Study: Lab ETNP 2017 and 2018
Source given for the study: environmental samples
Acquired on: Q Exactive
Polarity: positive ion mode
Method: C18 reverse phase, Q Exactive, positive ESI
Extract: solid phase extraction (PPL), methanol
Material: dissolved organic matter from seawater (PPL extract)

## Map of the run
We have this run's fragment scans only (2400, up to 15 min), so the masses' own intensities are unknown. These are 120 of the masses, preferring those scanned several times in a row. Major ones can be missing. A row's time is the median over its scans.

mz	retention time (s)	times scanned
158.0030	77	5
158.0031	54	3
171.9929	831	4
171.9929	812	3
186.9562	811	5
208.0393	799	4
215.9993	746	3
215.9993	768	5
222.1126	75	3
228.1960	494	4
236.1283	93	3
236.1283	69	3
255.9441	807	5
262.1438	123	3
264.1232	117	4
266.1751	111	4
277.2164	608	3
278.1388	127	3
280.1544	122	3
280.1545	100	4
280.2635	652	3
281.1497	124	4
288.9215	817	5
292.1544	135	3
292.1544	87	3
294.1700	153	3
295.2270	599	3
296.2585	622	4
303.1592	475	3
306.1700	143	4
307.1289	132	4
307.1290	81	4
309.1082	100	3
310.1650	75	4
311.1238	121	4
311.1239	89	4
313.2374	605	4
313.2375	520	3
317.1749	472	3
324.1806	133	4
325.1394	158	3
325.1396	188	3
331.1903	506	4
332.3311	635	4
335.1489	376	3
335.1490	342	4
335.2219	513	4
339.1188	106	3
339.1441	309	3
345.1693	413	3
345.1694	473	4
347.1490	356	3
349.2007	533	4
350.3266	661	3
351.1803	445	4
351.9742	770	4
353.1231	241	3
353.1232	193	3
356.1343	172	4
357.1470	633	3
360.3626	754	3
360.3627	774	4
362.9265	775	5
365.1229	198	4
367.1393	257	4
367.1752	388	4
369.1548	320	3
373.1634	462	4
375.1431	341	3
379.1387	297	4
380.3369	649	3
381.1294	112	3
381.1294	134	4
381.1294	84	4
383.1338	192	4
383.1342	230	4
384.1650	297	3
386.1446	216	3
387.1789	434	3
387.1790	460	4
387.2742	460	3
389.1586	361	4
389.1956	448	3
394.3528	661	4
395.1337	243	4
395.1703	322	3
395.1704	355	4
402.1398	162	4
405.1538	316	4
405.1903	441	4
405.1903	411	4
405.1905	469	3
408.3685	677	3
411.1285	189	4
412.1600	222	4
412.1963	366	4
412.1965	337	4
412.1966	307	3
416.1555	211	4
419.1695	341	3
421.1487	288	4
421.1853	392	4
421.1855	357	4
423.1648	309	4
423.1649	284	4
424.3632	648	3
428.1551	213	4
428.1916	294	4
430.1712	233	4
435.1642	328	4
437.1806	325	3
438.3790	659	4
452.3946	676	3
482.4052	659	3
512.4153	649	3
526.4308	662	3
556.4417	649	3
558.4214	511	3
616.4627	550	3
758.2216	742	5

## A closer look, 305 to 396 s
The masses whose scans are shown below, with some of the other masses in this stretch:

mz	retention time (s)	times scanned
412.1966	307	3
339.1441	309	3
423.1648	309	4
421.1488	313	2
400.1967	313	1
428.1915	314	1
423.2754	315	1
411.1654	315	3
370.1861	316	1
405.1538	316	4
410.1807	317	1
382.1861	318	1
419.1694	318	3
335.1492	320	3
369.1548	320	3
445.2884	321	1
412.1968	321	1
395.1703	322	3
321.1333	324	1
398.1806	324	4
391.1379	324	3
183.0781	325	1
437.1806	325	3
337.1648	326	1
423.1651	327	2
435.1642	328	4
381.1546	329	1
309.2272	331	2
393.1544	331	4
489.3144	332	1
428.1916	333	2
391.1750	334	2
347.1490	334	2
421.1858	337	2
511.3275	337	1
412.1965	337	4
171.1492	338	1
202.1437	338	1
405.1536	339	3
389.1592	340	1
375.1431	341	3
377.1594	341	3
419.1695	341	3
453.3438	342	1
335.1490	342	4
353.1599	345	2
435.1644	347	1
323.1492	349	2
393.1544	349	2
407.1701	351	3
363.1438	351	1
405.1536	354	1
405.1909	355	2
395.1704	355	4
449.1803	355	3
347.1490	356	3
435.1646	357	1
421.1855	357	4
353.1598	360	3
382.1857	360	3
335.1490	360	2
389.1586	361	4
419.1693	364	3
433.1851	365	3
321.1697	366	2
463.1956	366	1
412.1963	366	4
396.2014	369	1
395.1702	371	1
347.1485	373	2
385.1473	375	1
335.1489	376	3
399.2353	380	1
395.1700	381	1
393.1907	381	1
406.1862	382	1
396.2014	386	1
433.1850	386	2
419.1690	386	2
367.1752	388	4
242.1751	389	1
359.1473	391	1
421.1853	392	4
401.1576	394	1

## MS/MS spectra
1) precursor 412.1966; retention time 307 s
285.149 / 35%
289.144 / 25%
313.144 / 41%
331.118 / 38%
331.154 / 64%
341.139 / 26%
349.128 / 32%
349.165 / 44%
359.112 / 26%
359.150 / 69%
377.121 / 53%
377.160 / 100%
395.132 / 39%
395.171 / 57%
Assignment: Ion C20H30NO8+, likely [M+NH4]+ of C20H26O8; structure open.
Fragment ions: m/z 285.149 C18H21O3+ | m/z 289.144 C17H21O4+ | m/z 313.144 C19H21O4+ | m/z 331.118 C18H19O6+ | m/z 331.154 C19H23O5+ | m/z 341.139 C20H21O5+ | m/z 349.128 C18H21O7+ | m/z 349.165 C19H25O6+ (CH5NO2 lost) | m/z 359.150 C20H23O6+ (2 H2O + NH3 lost) | m/z 377.160 C20H25O7+ (H2O + NH3 lost) | m/z 395.171 C20H27O8+ (NH3 lost)

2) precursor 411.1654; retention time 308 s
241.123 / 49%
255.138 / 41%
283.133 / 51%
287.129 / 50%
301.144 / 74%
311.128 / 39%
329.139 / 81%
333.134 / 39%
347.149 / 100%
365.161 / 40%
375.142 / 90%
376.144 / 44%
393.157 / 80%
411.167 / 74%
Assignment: Tentatively Bruceine D, CC1=CC(=O)C(O)C2(C)C1CC1OC(=O)C(O)C3(O)C4(C)OCC13C2C(O)C4O or a related isomer (C20H26O9, [M+H]+).
Fragment ions: m/z 241.123 C16H17O2+ | m/z 255.138 C17H19O2+ | m/z 283.133 C18H19O3+ | m/z 287.129 C17H19O4+ | m/z 301.144 C18H21O4+ | m/z 311.128 C19H19O4+ | m/z 329.139 C19H21O5+ | m/z 333.134 C18H21O6+ (C2H6O3 lost) | m/z 347.149 C19H23O6+ (CH2O2 + H2O lost) | m/z 411.167 C20H27O9+ precursor

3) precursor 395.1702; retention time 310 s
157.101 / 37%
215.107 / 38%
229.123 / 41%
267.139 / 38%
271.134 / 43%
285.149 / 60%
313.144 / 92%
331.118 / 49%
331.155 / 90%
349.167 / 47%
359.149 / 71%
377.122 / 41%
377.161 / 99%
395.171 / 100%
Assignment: Composition C20H27O8+; not identified further. Class: Prenol lipids.
Fragment ions: m/z 157.101 C12H13+ | m/z 215.107 C14H15O2+ | m/z 229.123 C15H17O2+ | m/z 267.139 C18H19O2+ | m/z 271.134 C17H19O3+ | m/z 285.149 C18H21O3+ | m/z 313.144 C19H21O4+ | m/z 331.118 C18H19O6+ | m/z 331.155 C19H23O5+ (CH2O2 + H2O lost) | m/z 359.149 C20H23O6+ (2 H2O lost) | m/z 377.161 C20H25O7+ (H2O lost) | m/z 395.171 C20H27O8+ precursor

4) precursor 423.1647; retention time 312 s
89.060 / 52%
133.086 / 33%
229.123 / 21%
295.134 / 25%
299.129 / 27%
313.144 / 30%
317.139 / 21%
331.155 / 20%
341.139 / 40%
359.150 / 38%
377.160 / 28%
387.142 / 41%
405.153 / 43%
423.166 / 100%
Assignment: Ion C21H27O9+, likely [M+H]+ of C21H26O9; structure open.
Fragment ions: m/z 89.060 C4H9O2+ | m/z 133.086 C6H13O3+ | m/z 229.123 C15H17O2+ | m/z 295.134 C19H19O3+ | m/z 299.129 C18H19O4+ | m/z 313.144 C19H21O4+ | m/z 317.139 C18H21O5+ | m/z 331.155 C19H23O5+ (C2H4O4 lost) | m/z 341.139 C20H21O5+ | m/z 359.150 C20H23O6+ (CH2O2 + H2O lost) | m/z 377.160 C20H25O7+ (CH2O2 lost) | m/z 423.166 C21H27O9+ precursor

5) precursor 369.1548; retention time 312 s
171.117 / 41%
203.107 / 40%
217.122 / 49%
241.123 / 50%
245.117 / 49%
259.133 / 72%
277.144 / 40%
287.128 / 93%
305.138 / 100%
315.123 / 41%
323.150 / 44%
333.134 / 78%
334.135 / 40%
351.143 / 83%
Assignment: Ion C18H25O8+, likely [M+H]+ of C18H24O8; structure open.
Fragment ions: m/z 171.117 C13H15+ | m/z 203.107 C13H15O2+ | m/z 217.122 C14H17O2+ | m/z 241.123 C16H17O2+ | m/z 245.117 C15H17O3+ | m/z 259.133 C16H19O3+ | m/z 277.144 C16H21O4+ (C2H4O4 lost) | m/z 287.128 C17H19O4+ | m/z 305.138 C17H21O5+ (CH2O2 + H2O lost) | m/z 315.123 C18H19O5+ (3 H2O lost) | m/z 323.150 C17H23O6+ (CH2O2 lost) | m/z 333.134 C18H21O6+ (2 H2O lost) | m/z 351.143 C18H23O7+ (H2O lost)

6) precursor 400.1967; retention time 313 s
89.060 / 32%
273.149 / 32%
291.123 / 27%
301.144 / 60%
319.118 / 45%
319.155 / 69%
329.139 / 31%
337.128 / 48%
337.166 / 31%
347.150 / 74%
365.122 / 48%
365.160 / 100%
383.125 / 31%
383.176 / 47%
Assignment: Ion C19H30NO8+, likely [M+NH4]+ of C19H26O8; structure open.
Fragment ions: m/z 89.060 C4H9O2+ | m/z 273.149 C17H21O3+ | m/z 291.123 C16H19O5+ | m/z 301.144 C18H21O4+ | m/z 319.118 C17H19O6+ | m/z 319.155 C18H23O5+ | m/z 329.139 C19H21O5+ | m/z 337.128 C17H21O7+ | m/z 337.166 C18H25O6+ (CH5NO2 lost) | m/z 347.150 C19H23O6+ (2 H2O + NH3 lost) | m/z 365.160 C19H25O7+ (H2O + NH3 lost)

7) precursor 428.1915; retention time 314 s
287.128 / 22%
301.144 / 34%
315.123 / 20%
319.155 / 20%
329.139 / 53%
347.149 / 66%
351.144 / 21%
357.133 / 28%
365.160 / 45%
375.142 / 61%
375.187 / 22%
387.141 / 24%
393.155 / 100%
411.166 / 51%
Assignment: Elutes with scan 2, and the two masses fit one molecule, C20H26O9, as [M+H]+ there and [M+NH4]+ here. The ion is then C20H30NO9+.
Fragment ions: m/z 287.128 C17H19O4+ | m/z 301.144 C18H21O4+ | m/z 315.123 C18H19O5+ | m/z 319.155 C18H23O5+ | m/z 329.139 C19H21O5+ | m/z 347.149 C19H23O6+ | m/z 351.144 C18H23O7+ (C2H7NO2 lost) | m/z 357.133 C20H21O6+ | m/z 365.160 C19H25O7+ (CH5NO2 lost) | m/z 393.155 C20H25O8+ (H2O + NH3 lost) | m/z 411.166 C20H27O9+ (NH3 lost)

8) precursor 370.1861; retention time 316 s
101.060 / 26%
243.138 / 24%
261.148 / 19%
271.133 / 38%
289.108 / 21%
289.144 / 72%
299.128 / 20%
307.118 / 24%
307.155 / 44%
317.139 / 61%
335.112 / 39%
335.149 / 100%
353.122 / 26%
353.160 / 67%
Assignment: Ion C18H28NO7+, likely [M+NH4]+ of C18H24O7; structure open.
Fragment ions: m/z 101.060 C5H9O2+ | m/z 243.138 C16H19O2+ | m/z 261.148 C16H21O3+ | m/z 271.133 C17H19O3+ | m/z 289.108 C16H17O5+ | m/z 289.144 C17H21O4+ | m/z 299.128 C18H19O4+ | m/z 307.118 C16H19O6+ | m/z 307.155 C17H23O5+ (CH5NO2 lost) | m/z 317.139 C18H21O5+ (2 H2O + NH3 lost) | m/z 335.149 C18H23O6+ (H2O + NH3 lost) | m/z 353.160 C18H25O7+ (NH3 lost)

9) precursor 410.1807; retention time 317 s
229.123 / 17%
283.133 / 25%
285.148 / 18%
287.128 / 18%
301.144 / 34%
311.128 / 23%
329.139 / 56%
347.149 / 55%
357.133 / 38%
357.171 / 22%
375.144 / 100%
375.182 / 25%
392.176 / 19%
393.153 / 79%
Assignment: Ion C20H28NO8+, likely [M+NH4]+ of C20H24O8; structure open.
Fragment ions: m/z 229.123 C15H17O2+ | m/z 283.133 C18H19O3+ | m/z 285.148 C18H21O3+ | m/z 287.128 C17H19O4+ | m/z 301.144 C18H21O4+ | m/z 311.128 C19H19O4+ | m/z 329.139 C19H21O5+ | m/z 347.149 C19H23O6+ (CH5NO2 lost) | m/z 357.133 C20H21O6+ (2 H2O + NH3 lost) | m/z 375.144 C20H23O7+ (H2O + NH3 lost)

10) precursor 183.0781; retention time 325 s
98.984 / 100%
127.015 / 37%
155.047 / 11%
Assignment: Triethyl phosphate, CCOP(=O)(OCC)OCC; C6H15O4P, [M+H]+. No standard was run. Class: Organic phosphoric acids and derivatives.
Fragment ions: m/z 98.984 H4O4P+ (C6H12 lost) | m/z 127.015 C2H8O4P+ (C4H8 lost) | m/z 155.047 C4H12O4P+ (C2H4 lost)
Chance of each structure for C6H15O4P [M+H]+: Triethyl phosphate, CCOP(=O)(OCC)OCC, p=98% | not listed, p=2%

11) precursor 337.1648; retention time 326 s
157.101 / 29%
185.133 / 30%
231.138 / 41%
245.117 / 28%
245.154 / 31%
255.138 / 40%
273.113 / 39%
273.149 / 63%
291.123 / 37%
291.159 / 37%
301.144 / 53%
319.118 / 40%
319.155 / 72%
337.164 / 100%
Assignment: Ion C18H25O6+, likely [M+H]+ of C18H24O6; structure open.
Fragment ions: m/z 157.101 C12H13+ | m/z 185.133 C14H17+ | m/z 231.138 C15H19O2+ | m/z 245.117 C15H17O3+ (C3H8O3 lost) | m/z 245.154 C16H21O2+ (C2H4O4 lost) | m/z 255.138 C17H19O2+ | m/z 273.113 C16H17O4+ | m/z 273.149 C17H21O3+ (CH2O2 + H2O lost) | m/z 291.123 C16H19O5+ (C2H6O lost) | m/z 291.159 C17H23O4+ (CH2O2 lost) | m/z 301.144 C18H21O4+ (2 H2O lost) | m/z 319.155 C18H23O5+ (H2O lost) | m/z 337.164 C18H25O6+ precursor

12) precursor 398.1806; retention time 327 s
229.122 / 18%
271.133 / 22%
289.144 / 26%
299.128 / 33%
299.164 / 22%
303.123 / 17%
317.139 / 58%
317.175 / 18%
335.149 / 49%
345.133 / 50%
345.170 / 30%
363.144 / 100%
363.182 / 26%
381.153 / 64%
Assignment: Ion C19H28NO8+, likely [M+NH4]+ of C19H24O8; structure open.
Fragment ions: m/z 229.122 C15H17O2+ | m/z 271.133 C17H19O3+ | m/z 289.144 C17H21O4+ | m/z 299.128 C18H19O4+ | m/z 303.123 C17H19O5+ | m/z 317.139 C18H21O5+ | m/z 335.149 C18H23O6+ (CH5NO2 lost) | m/z 345.133 C19H21O6+ (2 H2O + NH3 lost) | m/z 363.144 C19H23O7+ (H2O + NH3 lost)

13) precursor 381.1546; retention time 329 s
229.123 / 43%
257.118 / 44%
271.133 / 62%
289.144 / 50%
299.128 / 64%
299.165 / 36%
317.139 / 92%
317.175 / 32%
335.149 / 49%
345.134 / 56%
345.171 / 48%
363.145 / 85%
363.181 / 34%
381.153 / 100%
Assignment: Composition C19H25O8+; not identified further.
Fragment ions: m/z 229.123 C15H17O2+ | m/z 257.118 C16H17O3+ | m/z 271.133 C17H19O3+ | m/z 289.144 C17H21O4+ (C2H4O4 lost) | m/z 299.128 C18H19O4+ | m/z 317.139 C18H21O5+ (CH2O2 + H2O lost) | m/z 335.149 C18H23O6+ (CH2O2 lost) | m/z 345.134 C19H21O6+ (2 H2O lost) | m/z 363.145 C19H23O7+ (H2O lost) | m/z 381.153 C19H25O8+ precursor

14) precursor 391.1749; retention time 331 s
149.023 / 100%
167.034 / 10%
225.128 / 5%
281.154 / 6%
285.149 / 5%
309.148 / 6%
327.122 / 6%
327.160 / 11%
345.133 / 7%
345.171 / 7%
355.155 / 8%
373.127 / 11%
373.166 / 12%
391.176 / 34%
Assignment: Ion C21H27O7+, likely [M+H]+ of C21H26O7; structure open.
Fragment ions: m/z 149.023 C8H5O3+ | m/z 167.034 C8H7O4+ | m/z 225.128 C16H17O+ | m/z 281.154 C19H21O2+ | m/z 285.149 C18H21O3+ | m/z 309.148 C20H21O3+ | m/z 327.122 C19H19O5+ | m/z 327.160 C20H23O4+ (CH2O2 + H2O lost) | m/z 345.133 C19H21O6+ (C2H6O lost) | m/z 355.155 C21H23O5+ (2 H2O lost) | m/z 391.176 C21H27O7+ precursor
Chance of each structure for C21H26O7 [M+H]+: Salvinorin B, COC(=O)C1CC(O)C(=O)C2C1(C)CCC1C(=O)OC(c3ccoc3)CC12C, p=24% | C=C1CC23CC1(O)CCC2C12C=COC(O1)C(C)(C(=O)OC)C2C3C(=O)OC, p=10% | CCOC(=O)C1CC(O)CC2C1C1CC3(OC(c4ccoc4)CC23C)C(=O)O1, p=6% | not listed, p=60%

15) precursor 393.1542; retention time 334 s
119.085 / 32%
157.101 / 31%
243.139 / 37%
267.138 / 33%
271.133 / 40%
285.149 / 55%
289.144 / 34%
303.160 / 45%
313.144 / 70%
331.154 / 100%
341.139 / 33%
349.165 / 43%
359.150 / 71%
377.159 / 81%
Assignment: Tentative composition C20H25O8+.
Fragment ions: m/z 119.085 C9H11+ | m/z 157.101 C12H13+ | m/z 243.139 C16H19O2+ | m/z 267.138 C18H19O2+ | m/z 271.133 C17H19O3+ | m/z 285.149 C18H21O3+ | m/z 289.144 C17H21O4+ | m/z 303.160 C18H23O4+ (C2H2O4 lost) | m/z 313.144 C19H21O4+ (CH4O4 lost) | m/z 331.154 C19H23O5+ (CH2O3 lost) | m/z 349.165 C19H25O6+ (CO2 lost)

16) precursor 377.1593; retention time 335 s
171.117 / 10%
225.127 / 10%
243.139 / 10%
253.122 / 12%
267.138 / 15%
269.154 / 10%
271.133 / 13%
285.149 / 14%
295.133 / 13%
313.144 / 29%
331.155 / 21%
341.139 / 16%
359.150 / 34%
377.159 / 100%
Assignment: Composition C20H25O7+; not identified further.
Fragment ions: m/z 171.117 C13H15+ | m/z 225.127 C16H17O+ | m/z 243.139 C16H19O2+ | m/z 253.122 C17H17O2+ | m/z 267.138 C18H19O2+ | m/z 269.154 C18H21O2+ | m/z 271.133 C17H19O3+ | m/z 285.149 C18H21O3+ (C2H4O4 lost) | m/z 295.133 C19H19O3+ | m/z 313.144 C19H21O4+ (CH2O2 + H2O lost) | m/z 331.155 C19H23O5+ (CH2O2 lost) | m/z 341.139 C20H21O5+ (2 H2O lost) | m/z 359.150 C20H23O6+ (H2O lost) | m/z 377.159 C20H25O7+ precursor

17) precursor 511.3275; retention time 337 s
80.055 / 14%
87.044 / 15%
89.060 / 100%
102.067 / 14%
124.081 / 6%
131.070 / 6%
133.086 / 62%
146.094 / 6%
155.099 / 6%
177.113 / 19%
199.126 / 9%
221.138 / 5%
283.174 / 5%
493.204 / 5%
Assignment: Fragments with one fitting formula: 133.086 C6H13O3+, 131.070 C6H11O3+, 89.060 C4H9O2+, 87.044 C4H7O2+. Often a marker: 133.086 (polyethylene glycol unit), 89.060 (polyethylene glycol unit); isomers are possible. Ranked ion formulas (unconfirmed): C28H47O8+ 0.16. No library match.

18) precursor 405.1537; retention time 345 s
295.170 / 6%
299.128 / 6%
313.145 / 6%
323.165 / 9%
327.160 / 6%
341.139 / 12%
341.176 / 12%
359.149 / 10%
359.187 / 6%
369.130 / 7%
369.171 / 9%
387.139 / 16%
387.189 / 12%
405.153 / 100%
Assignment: Reads as metal adduct ion.

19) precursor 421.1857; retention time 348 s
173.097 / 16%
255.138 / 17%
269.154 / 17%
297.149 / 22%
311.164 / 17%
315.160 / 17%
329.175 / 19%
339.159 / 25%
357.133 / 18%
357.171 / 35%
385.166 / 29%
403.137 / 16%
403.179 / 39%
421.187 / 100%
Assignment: Ion C22H29O8+, likely [M+H]+ of C22H28O8; structure open.
Fragment ions: m/z 173.097 C12H13O+ | m/z 255.138 C17H19O2+ | m/z 269.154 C18H21O2+ | m/z 297.149 C19H21O3+ | m/z 311.164 C20H23O3+ | m/z 315.160 C19H23O4+ | m/z 329.175 C20H25O4+ (C2H4O4 lost) | m/z 339.159 C21H23O4+ | m/z 357.133 C20H21O6+ | m/z 385.166 C22H25O6+ (2 H2O lost) | m/z 421.187 C22H29O8+ precursor

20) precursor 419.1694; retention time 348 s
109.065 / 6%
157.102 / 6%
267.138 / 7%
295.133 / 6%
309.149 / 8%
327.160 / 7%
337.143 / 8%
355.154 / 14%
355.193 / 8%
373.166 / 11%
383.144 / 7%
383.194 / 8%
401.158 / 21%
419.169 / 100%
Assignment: Tentative composition C22H27O8+.
Fragment ions: m/z 109.065 C7H9O+ | m/z 157.102 C12H13+ | m/z 267.138 C18H19O2+ | m/z 295.133 C19H19O3+ | m/z 309.149 C20H21O3+ | m/z 327.160 C20H23O4+ (C2H4O4 lost) | m/z 337.143 C21H21O4+ | m/z 355.154 C21H23O5+ (CH2O2 + H2O lost) | m/z 373.166 C21H25O6+ (CH2O2 lost) | m/z 419.169 C22H27O8+ precursor

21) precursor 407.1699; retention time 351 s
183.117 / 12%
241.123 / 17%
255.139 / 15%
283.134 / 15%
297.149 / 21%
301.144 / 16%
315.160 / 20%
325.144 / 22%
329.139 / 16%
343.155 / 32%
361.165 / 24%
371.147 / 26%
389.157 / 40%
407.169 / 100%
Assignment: Ion C21H27O8+, likely [M+H]+ of C21H26O8; structure open.
Fragment ions: m/z 183.117 C14H15+ | m/z 241.123 C16H17O2+ | m/z 283.134 C18H19O3+ | m/z 297.149 C19H21O3+ | m/z 301.144 C18H21O4+ | m/z 315.160 C19H23O4+ (C2H4O4 lost) | m/z 325.144 C20H21O4+ | m/z 329.139 C19H21O5+ (C2H6O3 lost) | m/z 343.155 C20H23O5+ (CH2O2 + H2O lost) | m/z 361.165 C20H25O6+ (CH2O2 lost) | m/z 407.169 C21H27O8+ precursor

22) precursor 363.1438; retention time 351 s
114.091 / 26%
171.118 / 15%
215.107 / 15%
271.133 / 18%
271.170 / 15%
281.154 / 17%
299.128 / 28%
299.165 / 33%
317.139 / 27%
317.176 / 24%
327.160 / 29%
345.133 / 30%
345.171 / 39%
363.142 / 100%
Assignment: Ion C19H23O7+, likely [M+H]+ of C19H22O7; structure open.
Fragment ions: m/z 171.118 C13H15+ | m/z 215.107 C14H15O2+ | m/z 271.133 C17H19O3+ (C2H4O4 lost) | m/z 299.128 C18H19O4+ (CH2O2 + H2O lost) | m/z 317.139 C18H21O5+ (CH2O2 lost) | m/z 345.133 C19H21O6+ (H2O lost) | m/z 363.142 C19H23O7+ precursor

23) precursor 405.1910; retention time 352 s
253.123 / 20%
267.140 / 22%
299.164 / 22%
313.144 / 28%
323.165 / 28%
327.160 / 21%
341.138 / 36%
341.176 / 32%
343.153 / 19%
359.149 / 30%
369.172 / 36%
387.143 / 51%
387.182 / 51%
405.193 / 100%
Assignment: Ion C22H29O7+, likely [M+H]+ of C22H28O7; structure open.
Fragment ions: m/z 253.123 C17H17O2+ | m/z 299.164 C19H23O3+ | m/z 313.144 C19H21O4+ (C3H8O3 lost) | m/z 323.165 C21H23O3+ | m/z 327.160 C20H23O4+ (C2H6O3 lost) | m/z 341.138 C20H21O5+ | m/z 359.149 C20H23O6+ (C2H6O lost) | m/z 405.193 C22H29O7+ precursor

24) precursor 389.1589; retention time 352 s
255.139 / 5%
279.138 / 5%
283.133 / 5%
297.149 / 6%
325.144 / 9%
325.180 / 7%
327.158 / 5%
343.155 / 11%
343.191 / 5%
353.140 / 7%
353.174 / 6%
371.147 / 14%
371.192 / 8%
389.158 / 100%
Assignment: Tentative composition C21H25O7+.
Fragment ions: m/z 255.139 C17H19O2+ | m/z 279.138 C19H19O2+ | m/z 283.133 C18H19O3+ | m/z 297.149 C19H21O3+ (C2H4O4 lost) | m/z 325.144 C20H21O4+ (CH2O2 + H2O lost) | m/z 343.155 C20H23O5+ (CH2O2 lost) | m/z 389.158 C21H25O7+ precursor

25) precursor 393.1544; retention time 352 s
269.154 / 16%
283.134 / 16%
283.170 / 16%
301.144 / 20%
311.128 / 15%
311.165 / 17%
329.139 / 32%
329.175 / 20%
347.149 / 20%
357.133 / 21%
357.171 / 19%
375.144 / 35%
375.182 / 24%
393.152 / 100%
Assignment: Ion C20H25O8+, likely [M+H]+ of C20H24O8; structure open.
Fragment ions: m/z 269.154 C18H21O2+ | m/z 283.134 C18H19O3+ | m/z 301.144 C18H21O4+ (C2H4O4 lost) | m/z 311.128 C19H19O4+ | m/z 329.139 C19H21O5+ (CH2O2 + H2O lost) | m/z 347.149 C19H23O6+ (CH2O2 lost) | m/z 357.133 C20H21O6+ (2 H2O lost) | m/z 375.144 C20H23O7+ (H2O lost) | m/z 393.152 C20H25O8+ precursor

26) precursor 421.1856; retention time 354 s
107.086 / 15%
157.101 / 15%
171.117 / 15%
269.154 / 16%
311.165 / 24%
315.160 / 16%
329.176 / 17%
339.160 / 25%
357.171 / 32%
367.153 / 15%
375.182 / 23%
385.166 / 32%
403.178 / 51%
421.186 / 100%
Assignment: Ion C22H29O8+, likely [M+H]+ of C22H28O8; structure open.
Fragment ions: m/z 107.086 C8H11+ | m/z 157.101 C12H13+ | m/z 171.117 C13H15+ | m/z 269.154 C18H21O2+ | m/z 311.165 C20H23O3+ | m/z 315.160 C19H23O4+ | m/z 339.160 C21H23O4+ | m/z 357.171 C21H25O5+ (CH2O2 + H2O lost) | m/z 367.153 C22H23O5+ (3 H2O lost) | m/z 421.186 C22H29O8+ precursor

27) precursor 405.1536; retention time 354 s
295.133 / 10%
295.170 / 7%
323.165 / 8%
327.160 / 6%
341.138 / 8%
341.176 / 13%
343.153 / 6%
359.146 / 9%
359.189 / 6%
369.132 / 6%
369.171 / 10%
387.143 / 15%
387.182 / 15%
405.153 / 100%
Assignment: Likely calcium adduct ion: CaC15H29N2O8+.

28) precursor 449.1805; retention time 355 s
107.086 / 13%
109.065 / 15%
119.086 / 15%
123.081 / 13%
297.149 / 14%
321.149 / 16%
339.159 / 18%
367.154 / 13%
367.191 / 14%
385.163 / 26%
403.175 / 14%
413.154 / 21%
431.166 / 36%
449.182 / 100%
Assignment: Tentative composition C23H29O9+.
Fragment ions: m/z 107.086 C8H11+ | m/z 109.065 C7H9O+ | m/z 119.086 C9H11+ | m/z 123.081 C8H11O+ | m/z 297.149 C19H21O3+ | m/z 321.149 C21H21O3+ | m/z 339.159 C21H23O4+ | m/z 367.154 C22H23O5+ | m/z 403.175 C22H27O7+ (CH2O2 lost) | m/z 449.182 C23H29O9+ precursor

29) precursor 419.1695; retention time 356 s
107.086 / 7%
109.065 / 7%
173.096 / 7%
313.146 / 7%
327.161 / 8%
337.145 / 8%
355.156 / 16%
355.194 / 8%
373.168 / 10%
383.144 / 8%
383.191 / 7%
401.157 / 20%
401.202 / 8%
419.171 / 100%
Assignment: Composition C22H27O8+; not identified further. This scan alone may not settle the call.

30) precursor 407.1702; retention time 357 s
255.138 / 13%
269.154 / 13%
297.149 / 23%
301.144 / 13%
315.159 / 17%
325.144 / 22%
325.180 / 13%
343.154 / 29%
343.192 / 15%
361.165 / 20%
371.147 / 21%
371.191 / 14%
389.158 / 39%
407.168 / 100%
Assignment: Ion C21H27O8+, likely [M+H]+ of C21H26O8; structure open.
Fragment ions: m/z 255.138 C17H19O2+ | m/z 269.154 C18H21O2+ | m/z 297.149 C19H21O3+ | m/z 301.144 C18H21O4+ | m/z 315.159 C19H23O4+ (C2H4O4 lost) | m/z 325.144 C20H21O4+ | m/z 343.154 C20H23O5+ (CH2O2 + H2O lost) | m/z 361.165 C20H25O6+ (CH2O2 lost) | m/z 407.168 C21H27O8+ precursor

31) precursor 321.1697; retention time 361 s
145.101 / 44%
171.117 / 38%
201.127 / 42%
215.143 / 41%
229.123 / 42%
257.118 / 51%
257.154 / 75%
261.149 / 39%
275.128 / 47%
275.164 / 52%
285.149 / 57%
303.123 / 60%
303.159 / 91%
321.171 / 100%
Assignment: Ion C18H25O5+, likely [M+H]+ of C18H24O5; structure open.
Fragment ions: m/z 145.101 C11H13+ | m/z 171.117 C13H15+ | m/z 201.127 C14H17O+ | m/z 215.143 C15H19O+ | m/z 229.123 C15H17O2+ (C3H8O3 lost) | m/z 257.118 C16H17O3+ | m/z 257.154 C17H21O2+ (CH2O2 + H2O lost) | m/z 261.149 C16H21O3+ (C2H4O2 lost) | m/z 275.128 C16H19O4+ (C2H6O lost) | m/z 275.164 C17H23O3+ (CH2O2 lost) | m/z 285.149 C18H21O3+ (2 H2O lost) | m/z 303.159 C18H23O4+ (H2O lost) | m/z 321.171 C18H25O5+ precursor

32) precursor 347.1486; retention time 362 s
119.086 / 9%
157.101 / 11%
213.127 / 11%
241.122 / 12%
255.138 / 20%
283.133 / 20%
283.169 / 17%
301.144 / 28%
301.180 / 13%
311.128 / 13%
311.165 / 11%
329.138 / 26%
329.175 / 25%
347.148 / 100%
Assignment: Ion C19H23O6+, likely [M+H]+ of C19H22O6; structure open.
Fragment ions: m/z 119.086 C9H11+ | m/z 157.101 C12H13+ | m/z 213.127 C15H17O+ | m/z 241.122 C16H17O2+ | m/z 255.138 C17H19O2+ (C2H4O4 lost) | m/z 283.133 C18H19O3+ (CH2O2 + H2O lost) | m/z 301.144 C18H21O4+ (CH2O2 lost) | m/z 311.128 C19H19O4+ (2 H2O lost) | m/z 329.138 C19H21O5+ (H2O lost) | m/z 347.148 C19H23O6+ precursor
Chance of each structure for C19H22O6 [M+H]+: Gibberellic acid, C=C1CC23CC1(O)CCC2C12C=CC(O)C(C)(C(=O)O1)C2C3C(=O)O, p=17% | Ponalactone A, CC(C)C1OC(=O)C=C2C1=CC1OC(=O)C3(C)C(O)C4OC4C2(C)C13, p=6% | not listed, p=77%

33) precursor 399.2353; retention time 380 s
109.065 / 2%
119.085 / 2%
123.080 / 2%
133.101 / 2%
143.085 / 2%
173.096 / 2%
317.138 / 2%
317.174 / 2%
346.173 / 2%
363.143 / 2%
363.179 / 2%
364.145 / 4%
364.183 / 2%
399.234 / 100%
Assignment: Tentative composition C17H31N6O5+. Possibly formed in the source.
Fragment ions: m/z 109.065 C7H9O+ | m/z 119.085 C9H11+ | m/z 123.080 C8H11O+ | m/z 133.101 C10H13+ | m/z 143.085 C11H11+ | m/z 173.096 C12H13O+ | m/z 399.234 C17H31N6O5+ precursor

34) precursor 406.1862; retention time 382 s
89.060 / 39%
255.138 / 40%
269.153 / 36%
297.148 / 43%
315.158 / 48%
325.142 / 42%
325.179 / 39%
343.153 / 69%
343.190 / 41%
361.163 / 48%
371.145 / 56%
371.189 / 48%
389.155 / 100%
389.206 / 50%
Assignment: Tentative composition C21H28NO7+.
Fragment ions: m/z 89.060 C4H9O2+ | m/z 255.138 C17H19O2+ | m/z 297.148 C19H21O3+ | m/z 315.158 C19H23O4+ (C2H5NO3 lost) | m/z 343.153 C20H23O5+ (CH5NO2 lost)

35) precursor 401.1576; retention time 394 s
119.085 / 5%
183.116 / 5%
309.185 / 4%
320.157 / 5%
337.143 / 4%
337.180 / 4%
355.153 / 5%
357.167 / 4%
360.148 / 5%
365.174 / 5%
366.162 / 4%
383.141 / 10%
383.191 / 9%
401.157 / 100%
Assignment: Tentative composition C20H26NaO7+. Another ion of the same compound would help confirm this.

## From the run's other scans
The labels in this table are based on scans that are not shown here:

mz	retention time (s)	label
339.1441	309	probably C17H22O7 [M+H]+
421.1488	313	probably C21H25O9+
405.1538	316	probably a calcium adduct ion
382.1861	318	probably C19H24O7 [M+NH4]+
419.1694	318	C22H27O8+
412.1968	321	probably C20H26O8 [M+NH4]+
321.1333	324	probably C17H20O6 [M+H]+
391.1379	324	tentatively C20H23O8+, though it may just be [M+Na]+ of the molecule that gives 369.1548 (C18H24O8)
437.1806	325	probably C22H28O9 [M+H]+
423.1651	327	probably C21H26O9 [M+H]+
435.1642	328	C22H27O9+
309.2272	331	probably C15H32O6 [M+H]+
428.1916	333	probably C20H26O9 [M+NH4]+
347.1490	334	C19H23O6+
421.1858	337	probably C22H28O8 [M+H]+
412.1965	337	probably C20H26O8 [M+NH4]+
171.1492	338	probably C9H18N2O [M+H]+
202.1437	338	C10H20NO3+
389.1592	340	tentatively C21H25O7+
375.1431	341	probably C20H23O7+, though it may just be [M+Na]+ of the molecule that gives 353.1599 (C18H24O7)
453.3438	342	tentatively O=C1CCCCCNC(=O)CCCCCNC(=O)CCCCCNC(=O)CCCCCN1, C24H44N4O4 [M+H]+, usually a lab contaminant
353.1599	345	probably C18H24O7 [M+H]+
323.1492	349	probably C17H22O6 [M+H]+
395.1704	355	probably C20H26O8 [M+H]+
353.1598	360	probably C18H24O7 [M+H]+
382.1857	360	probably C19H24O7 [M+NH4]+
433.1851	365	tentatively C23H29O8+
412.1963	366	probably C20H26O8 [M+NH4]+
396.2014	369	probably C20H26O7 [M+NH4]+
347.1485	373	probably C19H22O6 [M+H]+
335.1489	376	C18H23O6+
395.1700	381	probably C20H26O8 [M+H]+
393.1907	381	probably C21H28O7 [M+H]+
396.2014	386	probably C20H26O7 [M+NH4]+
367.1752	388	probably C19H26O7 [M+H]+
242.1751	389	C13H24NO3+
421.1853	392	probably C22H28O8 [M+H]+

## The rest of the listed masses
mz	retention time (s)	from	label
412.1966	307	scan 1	probably C20H26O8 [M+NH4]+
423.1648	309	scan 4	probably C21H26O9 [M+H]+
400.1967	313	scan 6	probably C19H26O8 [M+NH4]+
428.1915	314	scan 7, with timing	probably [M+NH4]+ of the molecule that gives 411.1654 (tentatively Bruceine D or an isomer)
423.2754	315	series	likely a PEG-type polymer or detergent, one of a series 44.026 Da apart in neutral mass
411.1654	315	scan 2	tentatively Bruceine D or an isomer, C20H26O9 [M+H]+
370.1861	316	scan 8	probably C18H24O7 [M+NH4]+
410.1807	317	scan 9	probably C20H24O8 [M+NH4]+
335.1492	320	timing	probably [M+H-H2O]+ of the molecule that gives 370.1861 (C18H24O7)
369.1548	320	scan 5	probably C18H24O8 [M+H]+
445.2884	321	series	likely a PEG-type polymer or detergent, one of a series 44.026 Da apart in neutral mass
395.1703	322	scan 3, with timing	probably [M+H]+ of the molecule that gives 412.1968 (C20H26O8)
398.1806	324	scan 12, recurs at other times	probably C19H24O8 [M+NH4]+ (perhaps background, or a peak's tail)
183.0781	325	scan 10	Triethyl phosphate, C6H15O4P [M+H]+, usually a lab contaminant
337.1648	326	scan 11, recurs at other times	probably C18H24O6 [M+H]+ (perhaps background, or a peak's tail)
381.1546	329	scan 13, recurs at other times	C19H25O8+ (perhaps background, or a peak's tail)
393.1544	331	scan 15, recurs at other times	tentatively C20H25O8+ (perhaps background, or a peak's tail)
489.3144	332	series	likely a PEG-type polymer or detergent, one of a series 44.026 Da apart in neutral mass
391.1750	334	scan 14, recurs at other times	probably C21H26O7 [M+H]+ (perhaps background, or a peak's tail)
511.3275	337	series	likely a PEG-type polymer or detergent, one of a series 44.026 Da apart in neutral mass
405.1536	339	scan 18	probably a metal adduct ion
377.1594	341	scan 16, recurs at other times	C20H25O7+ (perhaps background, or a peak's tail)
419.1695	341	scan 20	tentatively C22H27O8+
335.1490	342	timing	probably [M+H-H2O]+ of the molecule that gives 353.1599 (C18H24O7)
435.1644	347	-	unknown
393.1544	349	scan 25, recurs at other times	probably C20H24O8 [M+H]+ (perhaps background, or a peak's tail)
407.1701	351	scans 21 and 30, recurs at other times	probably C21H26O8 [M+H]+ (perhaps background, or a peak's tail)
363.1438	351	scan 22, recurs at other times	probably C19H22O7 [M+H]+ (perhaps background, or a peak's tail)
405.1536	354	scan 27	probably a calcium adduct ion
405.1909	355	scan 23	probably C22H28O7 [M+H]+
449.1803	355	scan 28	tentatively C23H29O9+
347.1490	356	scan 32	probably C19H22O6 [M+H]+
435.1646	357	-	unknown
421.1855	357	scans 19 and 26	probably C22H28O8 [M+H]+
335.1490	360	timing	probably [M+H-H2O]+ of the molecule that gives 353.1598 (C18H24O7)
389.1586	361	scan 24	tentatively C21H25O7+
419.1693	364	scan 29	probably C22H27O8+
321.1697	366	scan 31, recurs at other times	probably C18H24O5 [M+H]+ (perhaps background, or a peak's tail)
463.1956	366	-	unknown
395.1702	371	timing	probably [M+H]+ of the molecule that gives 412.1963 (C20H26O8)
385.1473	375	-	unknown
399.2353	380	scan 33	tentatively C17H31N6O5+
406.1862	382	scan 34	tentatively C21H28NO7+
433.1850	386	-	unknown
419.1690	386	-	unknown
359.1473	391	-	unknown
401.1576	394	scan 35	tentatively C20H26NaO7+

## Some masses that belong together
- At 315 s, 2 masses probably come from one molecule, tentatively Bruceine D or an isomer (C20H26O9): 411.1654 [M+H]+ and 428.1915 [M+NH4]+.
- At 316 s, 2 masses probably come from one molecule, C18H24O7: 370.1861 [M+NH4]+ and 335.1492 [M+H-H2O]+.
- At 321 s, 2 masses probably come from one molecule, C20H26O8: 412.1968 [M+NH4]+ and 395.1703 [M+H]+.
- At 345 s, 2 masses probably come from one molecule, C18H24O7: 353.1599 [M+H]+ and 335.1490 [M+H-H2O]+.
- At 360 s, 2 masses probably come from one molecule, C18H24O7: 353.1598 [M+H]+ and 335.1490 [M+H-H2O]+.
- At 366 s, 2 masses probably come from one molecule, C20H26O8: 412.1963 [M+NH4]+ and 395.1702 [M+H]+.